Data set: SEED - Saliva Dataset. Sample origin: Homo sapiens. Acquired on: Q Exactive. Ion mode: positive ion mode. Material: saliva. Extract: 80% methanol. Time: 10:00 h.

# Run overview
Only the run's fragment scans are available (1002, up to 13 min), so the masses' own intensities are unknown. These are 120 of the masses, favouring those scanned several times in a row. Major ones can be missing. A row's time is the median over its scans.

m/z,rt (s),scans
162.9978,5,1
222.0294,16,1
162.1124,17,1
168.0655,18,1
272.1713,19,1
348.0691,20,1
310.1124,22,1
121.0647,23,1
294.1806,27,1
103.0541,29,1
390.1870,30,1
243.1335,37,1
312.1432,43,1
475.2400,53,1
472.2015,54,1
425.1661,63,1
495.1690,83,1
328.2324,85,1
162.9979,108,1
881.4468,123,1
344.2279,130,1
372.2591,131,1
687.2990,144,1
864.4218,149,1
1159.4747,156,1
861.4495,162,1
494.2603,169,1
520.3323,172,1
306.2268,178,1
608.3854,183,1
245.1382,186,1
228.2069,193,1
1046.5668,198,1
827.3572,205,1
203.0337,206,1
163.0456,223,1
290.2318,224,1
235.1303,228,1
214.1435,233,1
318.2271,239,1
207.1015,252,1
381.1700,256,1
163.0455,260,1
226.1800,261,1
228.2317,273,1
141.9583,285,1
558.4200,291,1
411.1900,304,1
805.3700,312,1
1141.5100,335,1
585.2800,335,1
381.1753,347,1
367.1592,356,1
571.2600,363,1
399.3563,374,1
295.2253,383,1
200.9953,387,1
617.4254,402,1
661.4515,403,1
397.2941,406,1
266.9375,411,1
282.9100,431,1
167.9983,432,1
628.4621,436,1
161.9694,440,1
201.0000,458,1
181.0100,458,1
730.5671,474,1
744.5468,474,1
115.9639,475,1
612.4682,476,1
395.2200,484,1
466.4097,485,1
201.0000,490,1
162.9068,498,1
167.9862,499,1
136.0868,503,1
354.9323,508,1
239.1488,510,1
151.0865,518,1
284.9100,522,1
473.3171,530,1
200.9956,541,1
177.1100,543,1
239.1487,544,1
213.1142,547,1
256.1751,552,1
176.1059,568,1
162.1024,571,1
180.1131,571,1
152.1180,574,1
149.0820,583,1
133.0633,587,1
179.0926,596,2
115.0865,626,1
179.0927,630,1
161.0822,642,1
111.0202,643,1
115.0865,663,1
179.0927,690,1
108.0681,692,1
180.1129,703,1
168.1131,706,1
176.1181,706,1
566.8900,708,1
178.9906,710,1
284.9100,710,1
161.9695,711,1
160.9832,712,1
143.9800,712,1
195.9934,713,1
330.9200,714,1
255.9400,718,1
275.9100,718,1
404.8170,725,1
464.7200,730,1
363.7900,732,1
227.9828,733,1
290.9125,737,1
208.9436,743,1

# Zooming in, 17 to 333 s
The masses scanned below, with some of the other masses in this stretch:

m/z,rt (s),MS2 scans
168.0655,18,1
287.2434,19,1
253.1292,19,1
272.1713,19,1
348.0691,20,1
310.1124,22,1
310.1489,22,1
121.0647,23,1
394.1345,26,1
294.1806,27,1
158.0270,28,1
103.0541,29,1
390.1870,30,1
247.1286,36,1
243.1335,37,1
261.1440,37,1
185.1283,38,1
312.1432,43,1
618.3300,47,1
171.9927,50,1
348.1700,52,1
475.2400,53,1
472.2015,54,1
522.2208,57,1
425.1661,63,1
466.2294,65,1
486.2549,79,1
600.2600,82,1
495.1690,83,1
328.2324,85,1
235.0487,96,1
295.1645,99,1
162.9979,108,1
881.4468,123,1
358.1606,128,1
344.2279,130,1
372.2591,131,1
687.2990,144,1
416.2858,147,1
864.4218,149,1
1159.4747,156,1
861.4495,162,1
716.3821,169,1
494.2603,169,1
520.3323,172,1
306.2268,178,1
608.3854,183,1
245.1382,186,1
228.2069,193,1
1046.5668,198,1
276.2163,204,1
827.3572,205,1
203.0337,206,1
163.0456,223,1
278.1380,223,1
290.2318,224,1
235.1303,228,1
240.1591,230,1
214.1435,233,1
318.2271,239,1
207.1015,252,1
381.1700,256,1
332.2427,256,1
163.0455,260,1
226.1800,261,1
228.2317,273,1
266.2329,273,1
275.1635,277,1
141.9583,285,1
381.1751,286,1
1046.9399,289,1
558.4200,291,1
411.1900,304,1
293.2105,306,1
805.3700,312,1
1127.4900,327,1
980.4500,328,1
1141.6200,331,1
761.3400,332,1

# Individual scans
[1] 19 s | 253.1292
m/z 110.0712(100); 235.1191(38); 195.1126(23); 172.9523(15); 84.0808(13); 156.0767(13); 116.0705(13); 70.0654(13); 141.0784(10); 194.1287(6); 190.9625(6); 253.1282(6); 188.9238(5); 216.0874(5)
Tentatively Histidylproline, NC(Cc1c[nH]cn1)C(=O)N1CCCC1C(=O)O or a related isomer (C11H16N4O3, [M+H]+). Class: Carboxylic acids and derivatives.
Possible structures for C11H16N4O3 [M+H]+ (probability):
Histidylproline, NC(Cc1c[nH]cn1)C(=O)N1CCCC1C(=O)O: 0.43
Pro-His, O=C(O)C(Cc1cnc[nH]1)NC(=O)C1CCCN1: 0.05
none of these: 0.52
Peak formulas, by exact mass:
70.0654 C4H8N+
84.0808 C5H10N+
110.0712 C5H8N3+
116.0705 C5H10NO2+
156.0767 C6H10N3O2+ (C5H7NO lost)
194.1287 C10H16N3O+ (CHNO2 lost)
195.1126 C10H15N2O2+ (CH2N2O lost)
235.1191 C11H15N4O2+ (H2O lost)
253.1282 C11H17N4O3+ (precursor)

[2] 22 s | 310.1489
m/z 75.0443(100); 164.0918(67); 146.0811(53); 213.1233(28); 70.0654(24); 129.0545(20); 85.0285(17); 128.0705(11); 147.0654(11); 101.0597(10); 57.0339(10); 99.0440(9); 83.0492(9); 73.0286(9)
Tentative composition C12H24NO8+.
Peak formulas, by exact mass:
57.0339 C3H5O+
70.0654 C4H8N+
73.0286 C3H5O2+
75.0443 C3H7O2+
83.0492 C5H7O+
85.0285 C4H5O2+
99.0440 C5H7O2+
101.0597 C5H9O2+
128.0705 C6H10NO2+
129.0545 C6H9O3+
146.0811 C6H12NO3+
147.0654 C6H11O4+
164.0918 C6H14NO4+

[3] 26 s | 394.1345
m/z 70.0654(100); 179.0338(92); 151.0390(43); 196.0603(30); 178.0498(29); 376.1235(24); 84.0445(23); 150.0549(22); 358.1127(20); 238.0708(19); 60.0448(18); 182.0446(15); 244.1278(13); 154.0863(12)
Composition C15H24NO11+; not identified further.
Peak formulas, by exact mass:
60.0448 C2H6NO+
70.0654 C4H8N+
84.0445 C4H6NO+
150.0549 C8H8NO2+
151.0390 C8H7O3+
154.0863 C8H12NO2+
178.0498 C9H8NO3+
179.0338 C9H7O4+
182.0446 C8H8NO4+
196.0603 C9H10NO4+
358.1127 C15H20NO9+ (2 H2O lost)
376.1235 C15H22NO10+ (H2O lost)

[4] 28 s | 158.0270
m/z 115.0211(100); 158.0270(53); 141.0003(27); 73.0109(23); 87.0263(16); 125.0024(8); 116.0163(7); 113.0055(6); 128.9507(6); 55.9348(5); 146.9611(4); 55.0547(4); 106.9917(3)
Composition C6H8NO2S+; not identified further.
Peak formulas, by exact mass:
73.0109 C3H5S+ (C3H3NO2 lost)
87.0263 C4H7S+ (C2HNO2 lost)
113.0055 C5H5OS+ (CH3NO lost)
115.0211 C5H7OS+ (HNCO lost)
116.0163 C4H6NOS+ (C2H2O lost)
141.0003 C6H5O2S+ (NH3 lost)
158.0270 C6H8NO2S+ (precursor)

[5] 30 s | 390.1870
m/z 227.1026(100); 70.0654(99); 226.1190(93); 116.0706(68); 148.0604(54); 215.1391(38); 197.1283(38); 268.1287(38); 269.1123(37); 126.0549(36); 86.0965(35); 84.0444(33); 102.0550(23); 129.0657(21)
Tentative composition C16H28N3O8+.
Possible structures for C16H27N3O8 [M+H]+ (probability):
Ile-Glu-Glu, CCC(C)C(N)C(=O)NC(CCC(=O)O)C(=O)NC(CCC(=O)O)C(=O)O: 0.19
Glu-Ile-Glu, CCC(C)C(NC(=O)C(N)CCC(=O)O)C(=O)NC(CCC(=O)O)C(=O)O: 0.08
Leu-Glu-Glu, CC(C)CC(N)C(=O)NC(CCC(=O)O)C(=O)NC(CCC(=O)O)C(=O)O: 0.07
Glu-Leu-Glu, CC(C)CC(NC(=O)C(N)CCC(=O)O)C(=O)NC(CCC(=O)O)C(=O)O: 0.05
none of these: 0.61
Peak formulas, by exact mass:
70.0654 C4H8N+
84.0444 C4H6NO+
86.0965 C5H12N+
102.0550 C4H8NO2+
116.0706 C5H10NO2+
126.0549 C6H8NO2+
129.0657 C5H9N2O2+
148.0604 C5H10NO4+
197.1283 C10H17N2O2+
215.1391 C10H19N2O3+
226.1190 C10H16N3O3+
227.1026 C10H15N2O4+
268.1287 C12H18N3O4+
269.1123 C12H17N2O5+

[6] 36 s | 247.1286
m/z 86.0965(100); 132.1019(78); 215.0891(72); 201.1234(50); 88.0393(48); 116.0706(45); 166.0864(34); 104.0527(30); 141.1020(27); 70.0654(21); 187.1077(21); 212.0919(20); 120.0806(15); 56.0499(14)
C10H19N2O5+; most likely C10H18N2O5 as [M+H]+. No structure assigned. Class: Carboxylic acids and derivatives.
Possible structures for C10H18N2O5 [M+H]+ (probability):
Asp-Ile, CCC(C)C(NC(=O)C(N)CC(=O)O)C(=O)O: 0.16
aspartylleucine, CC(C)CC(NC(=O)C(N)CC(=O)O)C(=O)O: 0.10
none of these: 0.74
Peak formulas, by exact mass:
56.0499 C3H6N+
70.0654 C4H8N+
86.0965 C5H12N+
88.0393 C3H6NO2+
116.0706 C5H10NO2+
120.0806 C8H10N+
132.1019 C6H14NO2+
141.1020 C7H13N2O+
166.0864 C9H12NO2+
187.1077 C8H15N2O3+ (C2H4O2 lost)
201.1234 C9H17N2O3+ (CH2O2 lost)
212.0919 C10H14NO4+ (H2O + NH3 lost)

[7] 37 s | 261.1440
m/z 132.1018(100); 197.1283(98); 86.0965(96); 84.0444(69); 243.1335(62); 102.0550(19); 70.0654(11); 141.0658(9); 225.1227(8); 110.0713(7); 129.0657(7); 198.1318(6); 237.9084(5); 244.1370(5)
C11H21N2O5+; most likely C11H20N2O5 as [M+H]+. No structure assigned.
Possible structures for C11H20N2O5 [M+H]+ (probability):
glutamylisoleucine, CCC(C)C(NC(=O)C(N)CCC(=O)O)C(=O)O: 0.43
Glu-Leu, CC(C)CC(NC(=O)C(N)CCC(=O)O)C(=O)O: 0.03
gamma-Glu-Ile, CCC(C)C(NC(=O)CCC(N)C(=O)O)C(=O)O: 0.03
none of these: 0.51
Peak formulas, by exact mass:
70.0654 C4H8N+
84.0444 C4H6NO+
86.0965 C5H12N+
102.0550 C4H8NO2+
129.0657 C5H9N2O2+
132.1018 C6H14NO2+
141.0658 C6H9N2O2+
197.1283 C10H17N2O2+ (CH2O2 + H2O lost)
225.1227 C11H17N2O3+ (2 H2O lost)
243.1335 C11H19N2O4+ (H2O lost)

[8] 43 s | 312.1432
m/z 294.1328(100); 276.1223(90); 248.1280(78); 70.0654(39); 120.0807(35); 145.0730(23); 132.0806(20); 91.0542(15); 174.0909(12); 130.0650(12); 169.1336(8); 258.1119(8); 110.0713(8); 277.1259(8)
C15H22NO6+; most likely C15H21NO6 as [M+H]+. No structure assigned.
Possible structures for C15H21NO6 [M+H]+ (probability):
CC1OC(O)(CNC(Cc2ccccc2)C(=O)O)C(O)C1O (in silico): 0.13
none of these: 0.87
Peak formulas, by exact mass:
70.0654 C4H8N+
91.0542 C7H7+
120.0807 C8H10N+
130.0650 C9H8N+
132.0806 C9H10N+
174.0909 C11H12NO+
248.1280 C14H18NO3+ (CH2O2 + H2O lost)
258.1119 C15H16NO3+ (3 H2O lost)
276.1223 C15H18NO4+ (2 H2O lost)
294.1328 C15H20NO5+ (H2O lost)

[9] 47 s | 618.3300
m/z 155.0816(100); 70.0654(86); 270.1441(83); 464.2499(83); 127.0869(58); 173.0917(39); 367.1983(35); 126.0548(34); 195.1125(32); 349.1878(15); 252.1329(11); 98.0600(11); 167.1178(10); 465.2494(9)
By mass alone: 173.0917 C7H13N2O3+, 167.1178 C9H15N2O+, 155.0816 C7H11N2O2+, 127.0869 C6H11N2O+, 126.0548 C6H8NO2+, 98.0600 C5H8NO+, 70.0654 C4H8N+. No confident formula. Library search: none.

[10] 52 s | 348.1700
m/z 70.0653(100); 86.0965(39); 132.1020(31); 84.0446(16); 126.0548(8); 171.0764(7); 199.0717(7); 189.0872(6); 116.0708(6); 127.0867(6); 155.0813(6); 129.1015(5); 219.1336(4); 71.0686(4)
Candidate ion formulas, none certain: C21H22N3O2+ 0.78. If right, neutral C21H21N3O2, [M+H]+. Under C21H22N3O2+: fragments: 155.0813 C7H11N2O2+, 132.1020 C6H14NO2+, 129.1015 C6H13N2O+, 127.0867 C6H11N2O+, 126.0548 C6H8NO2+, 116.0708 C5H10NO2+, 86.0965 C5H12N+, 84.0446 C4H6NO+, 70.0653 C4H8N+. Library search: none.

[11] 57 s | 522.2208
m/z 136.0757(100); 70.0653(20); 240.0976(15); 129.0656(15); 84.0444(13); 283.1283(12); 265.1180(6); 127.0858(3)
Composition C23H32N5O9+; not identified further.
Peak formulas, by exact mass:
70.0653 C4H8N+
84.0444 C4H6NO+
129.0656 C5H9N2O2+
136.0757 C8H10NO+
240.0976 C10H14N3O4+
265.1180 C13H17N2O4+
283.1283 C13H19N2O5+

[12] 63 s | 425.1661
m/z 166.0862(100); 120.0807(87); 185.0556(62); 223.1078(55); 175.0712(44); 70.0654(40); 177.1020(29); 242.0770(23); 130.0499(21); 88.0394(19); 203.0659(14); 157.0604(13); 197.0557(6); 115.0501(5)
C18H25N4O8+; most likely C18H24N4O8 as [M+H]+. No structure assigned.
Possible structures for C18H24N4O8 [M+H]+ (probability):
NC(CC(=O)O)C(=O)NC(CO)C(=O)NCC(=O)NC(Cc1ccccc1)C(=O)O (in silico): 0.17
NC(CO)C(=O)NC(CC(=O)O)C(=O)NCC(=O)NC(Cc1ccccc1)C(=O)O (in silico): 0.03
none of these: 0.80
Peak formulas, by exact mass:
70.0654 C4H8N+
88.0394 C3H6NO2+
115.0501 C4H7N2O2+
120.0807 C8H10N+
130.0499 C5H8NO3+
157.0604 C6H9N2O3+
166.0862 C9H12NO2+
175.0712 C6H11N2O4+
177.1020 C10H13N2O+
185.0556 C7H9N2O4+
197.0557 C8H9N2O4+
203.0659 C7H11N2O5+
223.1078 C11H15N2O3+
242.0770 C9H12N3O5+

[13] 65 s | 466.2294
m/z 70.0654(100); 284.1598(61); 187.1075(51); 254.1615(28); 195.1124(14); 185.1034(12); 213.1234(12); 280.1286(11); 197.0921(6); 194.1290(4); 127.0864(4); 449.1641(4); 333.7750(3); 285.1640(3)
By mass alone: 70.0654 C4H8N+. No confident formula. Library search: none.

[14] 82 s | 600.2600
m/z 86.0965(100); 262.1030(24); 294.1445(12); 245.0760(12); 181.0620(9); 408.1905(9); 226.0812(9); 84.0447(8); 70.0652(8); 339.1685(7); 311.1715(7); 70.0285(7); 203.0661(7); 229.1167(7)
C24H38N7O11+; most likely C24H37N7O11 as [M+H]+. No structure assigned.
Peak formulas, by exact mass:
70.0285 C3H4NO+
70.0652 C4H8N+
84.0447 C4H6NO+
86.0965 C5H12N+
203.0661 C7H11N2O5+
245.0760 C9H13N2O6+
262.1030 C9H16N3O6+
294.1445 C14H20N3O4+
311.1715 C14H23N4O4+

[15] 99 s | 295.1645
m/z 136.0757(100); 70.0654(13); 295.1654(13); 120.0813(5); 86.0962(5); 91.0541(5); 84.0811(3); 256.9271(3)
C15H22N2O4, [M+H]+: H-Tyr-Leu-OH or an isomer (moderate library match). C(N)(Cc1ccc(O)cc1)C(=O)NC(CC(C)C)C(=O)O Could also be H-Tyr-Ile-OH (CCC(C)C(NC(=O)C(N)Cc1ccc(O)cc1)C(=O)O).
Peak formulas, by exact mass:
70.0654 C4H8N+
84.0811 C5H10N+
86.0962 C5H12N+
91.0541 C7H7+
120.0813 C8H10N+
136.0757 C8H10NO+
295.1654 C15H23N2O4+ (precursor)

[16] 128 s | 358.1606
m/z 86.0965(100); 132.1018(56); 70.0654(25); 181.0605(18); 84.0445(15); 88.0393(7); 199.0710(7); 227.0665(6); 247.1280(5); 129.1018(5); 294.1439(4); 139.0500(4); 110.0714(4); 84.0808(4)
C15H24N3O7+; most likely C15H23N3O7 as [M+H]+. No structure assigned.
Possible structures for C15H23N3O7 [M+H]+ (probability):
CCC(C)C(NC(=O)C(CC(=O)O)NC(=O)C1CCC(=O)N1)C(=O)O (in silico): 0.14
none of these: 0.86
Peak formulas, by exact mass:
70.0654 C4H8N+
84.0445 C4H6NO+
86.0965 C5H12N+
88.0393 C3H6NO2+
129.1018 C6H13N2O+
132.1018 C6H14NO2+
139.0500 C6H7N2O2+
181.0605 C8H9N2O3+
199.0710 C8H11N2O4+
227.0665 C9H11N2O5+
247.1280 C10H19N2O5+
294.1439 C14H20N3O4+ (CH2O2 + H2O lost)

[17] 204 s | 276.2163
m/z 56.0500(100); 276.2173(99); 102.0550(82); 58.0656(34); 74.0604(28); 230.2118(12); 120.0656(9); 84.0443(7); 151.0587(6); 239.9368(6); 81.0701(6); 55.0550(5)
C14H30NO4+; most likely C14H29NO4 as [M+H]+. No structure assigned.
Peak formulas, by exact mass:
55.0550 C4H7+
56.0500 C3H6N+
58.0656 C3H8N+
74.0604 C3H8NO+
81.0701 C6H9+
84.0443 C4H6NO+
102.0550 C4H8NO2+
120.0656 C4H10NO3+
230.2118 C13H28NO2+ (CH2O2 lost)
276.2173 C14H30NO4+ (precursor)

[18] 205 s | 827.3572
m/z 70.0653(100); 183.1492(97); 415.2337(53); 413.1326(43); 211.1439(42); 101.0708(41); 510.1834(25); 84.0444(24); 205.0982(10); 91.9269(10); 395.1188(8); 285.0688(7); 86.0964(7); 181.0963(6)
C38H51N8O13+; most likely C38H50N8O13 as [M+H]+. No structure assigned.
Peak formulas, by exact mass:
70.0653 C4H8N+
84.0444 C4H6NO+
86.0964 C5H12N+
101.0708 C4H9N2O+
181.0963 C9H13N2O2+
183.1492 C10H19N2O+
211.1439 C11H19N2O2+
510.1834 C21H28N5O10+

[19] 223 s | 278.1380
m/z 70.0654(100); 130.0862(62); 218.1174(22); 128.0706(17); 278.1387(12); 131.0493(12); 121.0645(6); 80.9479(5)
C15H20NO4+; most likely C15H19NO4 as [M+H]+. No structure assigned.
Possible structures for C15H19NO4 [M+H]+ (probability):
COC(=O)C1CCCN1C(=O)C(O)Cc1ccccc1 (in silico): 0.21
none of these: 0.79
Peak formulas, by exact mass:
70.0654 C4H8N+
121.0645 C8H9O+
128.0706 C6H10NO2+
130.0862 C6H12NO2+
131.0493 C9H7O+
218.1174 C13H16NO2+ (C2H4O2 lost)
278.1387 C15H20NO4+ (precursor)

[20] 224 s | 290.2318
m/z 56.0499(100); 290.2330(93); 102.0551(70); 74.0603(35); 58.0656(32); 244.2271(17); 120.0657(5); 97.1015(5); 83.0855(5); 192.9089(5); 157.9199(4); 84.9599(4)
C15H32NO4+; most likely C15H31NO4 as [M+H]+. No structure assigned.
Peak formulas, by exact mass:
56.0499 C3H6N+
58.0656 C3H8N+
74.0603 C3H8NO+
83.0855 C6H11+
97.1015 C7H13+
102.0551 C4H8NO2+
120.0657 C4H10NO3+
244.2271 C14H30NO2+ (CH2O2 lost)
290.2330 C15H32NO4+ (precursor)

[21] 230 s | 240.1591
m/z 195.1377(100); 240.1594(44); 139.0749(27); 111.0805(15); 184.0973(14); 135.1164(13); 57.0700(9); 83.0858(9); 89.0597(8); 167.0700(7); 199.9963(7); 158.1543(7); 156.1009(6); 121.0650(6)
C13H22NO3+; most likely C13H21NO3 as [M+H]+. No structure assigned.
Possible structures for C13H21NO3 [M+H]+ (probability):
CCC1C(=O)NC(=O)CC12CCOC(C)(C)C2: 0.16
CC1CC2(CCO1)CC(=O)NC(=O)C2C(C)C: 0.07
none of these: 0.77
Peak formulas, by exact mass:
57.0700 C4H9+
83.0858 C6H11+
111.0805 C7H11O+
121.0650 C8H9O+
135.1164 C10H15+
139.0749 C8H11O2+
158.1543 C9H20NO+ (C4H2O2 lost)
167.0700 C9H11O3+ (C4H11N lost)
184.0973 C9H14NO3+ (C4H8 lost)
195.1377 C12H19O2+ (CH3NO lost)
240.1594 C13H22NO3+ (precursor)

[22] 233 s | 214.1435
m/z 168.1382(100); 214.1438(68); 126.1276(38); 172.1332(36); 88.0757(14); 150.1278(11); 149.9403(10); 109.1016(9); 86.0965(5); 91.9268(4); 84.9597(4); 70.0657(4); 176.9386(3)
C11H20NO3+; most likely C11H19NO3 as [M+H]+. No structure assigned.
Possible structures for C11H19NO3 [M+H]+ (probability):
4-methyl-2-[[(Z)-4-oxopent-2-en-2-yl]amino]pentanoic acid, CC(=O)C=C(C)NC(CC(C)C)C(=O)O: 0.30
CCC(C)C(NC(C)=CC(C)=O)C(=O)O (in silico): 0.03
none of these: 0.67
Peak formulas, by exact mass:
86.0965 C5H12N+
88.0757 C4H10NO+
109.1016 C8H13+
126.1276 C8H16N+ (C3H4O3 lost)
150.1278 C10H16N+ (CH2O2 + H2O lost)
168.1382 C10H18NO+ (CH2O2 lost)
172.1332 C9H18NO2+ (C2H2O lost)
214.1438 C11H20NO3+ (precursor)

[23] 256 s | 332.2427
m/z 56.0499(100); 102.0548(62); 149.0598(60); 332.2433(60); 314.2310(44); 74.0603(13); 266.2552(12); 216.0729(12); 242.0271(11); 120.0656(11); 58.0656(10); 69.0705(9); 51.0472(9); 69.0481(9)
C17H34NO5+; most likely C17H33NO5 as [M+H]+. No structure assigned.
Peak formulas, by exact mass:
56.0499 C3H6N+
58.0656 C3H8N+
69.0705 C5H9+
74.0603 C3H8NO+
102.0548 C4H8NO2+
120.0656 C4H10NO3+
149.0598 C9H9O2+
332.2433 C17H34NO5+ (precursor)

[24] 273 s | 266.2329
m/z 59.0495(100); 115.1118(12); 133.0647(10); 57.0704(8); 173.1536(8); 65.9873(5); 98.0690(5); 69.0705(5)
Tentatively Tri(propylene glycol) butyl ether, CCCCOCC(C)OCC(C)OCC(C)O or a related isomer (C13H28O4, [M+NH4]+).
Possible structures for C13H28O4 [M+NH4]+ (probability):
Tri(propylene glycol) butyl ether, CCCCOCC(C)OCC(C)OCC(C)O: 0.36
3-[3-(3-butoxypropoxy)propoxy]propan-1-ol, CCCCOCCCOCCCOCCCO: 0.14
none of these: 0.50
Peak formulas, by exact mass:
57.0704 C4H9+
59.0495 C3H7O+
69.0705 C5H9+
115.1118 C7H15O+
173.1536 C10H21O2+

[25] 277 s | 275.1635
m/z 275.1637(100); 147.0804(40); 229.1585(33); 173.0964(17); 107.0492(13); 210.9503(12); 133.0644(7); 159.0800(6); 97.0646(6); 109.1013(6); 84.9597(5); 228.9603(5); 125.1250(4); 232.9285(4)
Composition C17H23O3+; not identified further.
Peak formulas, by exact mass:
97.0646 C6H9O+
107.0492 C7H7O+
109.1013 C8H13+
133.0644 C9H9O+
147.0804 C10H11O+
159.0800 C11H11O+
173.0964 C12H13O+
229.1585 C16H21O+ (CH2O2 lost)
275.1637 C17H23O3+ (precursor)

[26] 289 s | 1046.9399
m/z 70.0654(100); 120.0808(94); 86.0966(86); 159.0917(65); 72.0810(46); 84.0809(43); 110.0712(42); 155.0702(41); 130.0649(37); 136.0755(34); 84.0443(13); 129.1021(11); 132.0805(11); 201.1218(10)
By mass alone: 159.0917 C10H11N2+, 155.0702 C8H11O3+, 136.0755 C8H10NO+, 132.0805 C9H10N+, 130.0649 C9H8N+, 129.1021 C6H13N2O+, 120.0808 C8H10N+, 110.0712 C5H8N3+, 86.0966 C5H12N+, 84.0809 C5H10N+, 84.0443 C4H6NO+, 72.0810 C4H10N+, 70.0654 C4H8N+. No confident formula. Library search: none.

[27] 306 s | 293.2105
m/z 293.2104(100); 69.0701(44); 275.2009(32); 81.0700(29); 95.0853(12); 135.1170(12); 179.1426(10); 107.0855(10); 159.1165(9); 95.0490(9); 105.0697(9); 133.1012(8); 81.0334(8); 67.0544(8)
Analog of FA 18:3;O; mass difference -2.0157, -H2. Ion C18H29O3+, neutral C18H28O3. Treat the relationship as a lead only.
Peak formulas, by exact mass:
67.0544 C5H7+
69.0701 C5H9+
81.0334 C5H5O+
81.0700 C6H9+
95.0490 C6H7O+
95.0853 C7H11+
105.0697 C8H9+
107.0855 C8H11+
133.1012 C10H13+
135.1170 C10H15+
159.1165 C12H15+
179.1426 C12H19O+
275.2009 C18H27O2+ (H2O lost)
293.2104 C18H29O3+ (precursor)

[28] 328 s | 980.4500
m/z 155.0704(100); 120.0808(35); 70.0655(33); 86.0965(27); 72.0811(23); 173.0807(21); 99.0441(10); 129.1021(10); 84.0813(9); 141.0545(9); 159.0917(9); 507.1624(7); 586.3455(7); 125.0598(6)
By mass alone: 173.0807 C8H13O4+, 159.0917 C10H11N2+, 155.0704 C8H11O3+, 141.0545 C7H9O3+, 129.1021 C6H13N2O+, 125.0598 C7H9O2+, 120.0808 C8H10N+, 99.0441 C5H7O2+, 86.0965 C5H12N+, 84.0813 C5H10N+, 72.0811 C4H10N+, 70.0655 C4H8N+. No confident formula. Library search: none.

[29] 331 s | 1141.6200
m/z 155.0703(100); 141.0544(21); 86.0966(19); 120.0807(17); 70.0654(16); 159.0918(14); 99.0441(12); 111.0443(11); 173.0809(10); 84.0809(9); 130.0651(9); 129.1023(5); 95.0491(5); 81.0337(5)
By mass alone: 173.0809 C8H13O4+, 159.0918 C10H11N2+, 155.0703 C8H11O3+, 141.0544 C7H9O3+, 130.0651 C9H8N+, 129.1023 C6H13N2O+, 120.0807 C8H10N+, 111.0443 C6H7O2+, 99.0441 C5H7O2+, 95.0491 C6H7O+, 86.0966 C5H12N+, 84.0809 C5H10N+, 70.0654 C4H8N+. No confident formula. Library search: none.

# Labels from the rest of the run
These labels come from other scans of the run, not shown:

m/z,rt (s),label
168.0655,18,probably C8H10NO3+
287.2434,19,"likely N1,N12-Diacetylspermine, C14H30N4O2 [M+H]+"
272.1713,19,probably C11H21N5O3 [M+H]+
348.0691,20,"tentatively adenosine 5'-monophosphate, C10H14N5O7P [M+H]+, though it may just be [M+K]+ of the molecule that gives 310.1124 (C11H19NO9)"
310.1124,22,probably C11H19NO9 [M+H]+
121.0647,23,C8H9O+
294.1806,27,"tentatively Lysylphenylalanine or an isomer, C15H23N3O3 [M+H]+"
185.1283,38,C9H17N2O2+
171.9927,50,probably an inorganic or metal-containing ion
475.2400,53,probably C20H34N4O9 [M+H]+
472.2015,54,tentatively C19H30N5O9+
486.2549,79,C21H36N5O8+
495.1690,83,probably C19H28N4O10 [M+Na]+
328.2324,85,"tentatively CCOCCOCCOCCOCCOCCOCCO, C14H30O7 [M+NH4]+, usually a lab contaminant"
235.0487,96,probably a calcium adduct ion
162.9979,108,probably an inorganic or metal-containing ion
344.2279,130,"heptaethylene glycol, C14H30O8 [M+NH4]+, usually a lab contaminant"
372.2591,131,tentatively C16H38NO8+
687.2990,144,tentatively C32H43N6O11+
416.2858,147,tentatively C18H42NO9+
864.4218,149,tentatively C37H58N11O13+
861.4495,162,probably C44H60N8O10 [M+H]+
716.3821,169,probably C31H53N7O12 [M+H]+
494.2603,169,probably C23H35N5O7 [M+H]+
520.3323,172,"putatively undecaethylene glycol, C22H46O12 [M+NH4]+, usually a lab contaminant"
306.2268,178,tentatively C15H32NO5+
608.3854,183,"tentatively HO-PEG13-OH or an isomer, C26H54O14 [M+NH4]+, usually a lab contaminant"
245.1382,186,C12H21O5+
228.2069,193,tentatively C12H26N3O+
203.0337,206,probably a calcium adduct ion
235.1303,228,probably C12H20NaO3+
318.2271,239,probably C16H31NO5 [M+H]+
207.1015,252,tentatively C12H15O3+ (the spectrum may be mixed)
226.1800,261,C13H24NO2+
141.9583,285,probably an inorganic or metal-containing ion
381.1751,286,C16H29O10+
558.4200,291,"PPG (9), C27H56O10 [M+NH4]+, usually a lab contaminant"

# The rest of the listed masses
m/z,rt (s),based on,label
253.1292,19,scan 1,"tentatively Histidylproline or an isomer, C11H16N4O3 [M+H]+"
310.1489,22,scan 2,tentatively C12H24NO8+
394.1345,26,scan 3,C15H24NO11+
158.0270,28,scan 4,C6H8NO2S+
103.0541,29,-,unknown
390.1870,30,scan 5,tentatively C16H28N3O8+
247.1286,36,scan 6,probably C10H18N2O5 [M+H]+
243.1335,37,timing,probably [M+H-H2O]+ of the molecule that gives 261.1440 (C11H20N2O5)
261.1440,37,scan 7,probably C11H20N2O5 [M+H]+
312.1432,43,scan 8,probably C15H21NO6 [M+H]+
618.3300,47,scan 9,unknown
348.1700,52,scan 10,unknown
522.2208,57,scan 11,C23H32N5O9+
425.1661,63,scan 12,probably C18H24N4O8 [M+H]+
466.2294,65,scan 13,unknown
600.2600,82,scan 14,probably C24H37N7O11 [M+H]+
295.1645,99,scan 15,"tentatively H-Tyr-Leu-OH or an isomer, C15H22N2O4 [M+H]+"
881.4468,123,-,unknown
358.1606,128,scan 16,probably C15H23N3O7 [M+H]+
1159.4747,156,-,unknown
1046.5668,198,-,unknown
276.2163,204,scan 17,probably C14H29NO4 [M+H]+
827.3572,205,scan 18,probably C38H50N8O13 [M+H]+
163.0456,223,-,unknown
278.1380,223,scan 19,probably C15H19NO4 [M+H]+
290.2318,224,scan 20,probably C15H31NO4 [M+H]+
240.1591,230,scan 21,probably C13H21NO3 [M+H]+
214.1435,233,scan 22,probably C11H19NO3 [M+H]+
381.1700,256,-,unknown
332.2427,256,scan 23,probably C17H33NO5 [M+H]+
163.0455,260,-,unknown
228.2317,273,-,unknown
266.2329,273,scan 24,"tentatively Tri(propylene glycol) butyl ether or an isomer, C13H28O4 [M+NH4]+, usually a lab contaminant"
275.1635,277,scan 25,C17H23O3+
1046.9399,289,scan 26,unknown
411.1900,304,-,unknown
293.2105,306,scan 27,C18H29O3+
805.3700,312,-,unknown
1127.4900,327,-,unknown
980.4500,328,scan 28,unknown
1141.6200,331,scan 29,unknown
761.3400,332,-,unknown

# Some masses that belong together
- At 37 s, 2 masses probably come from one molecule, C11H20N2O5: 261.1440 [M+H]+ and 243.1335 [M+H-H2O]+.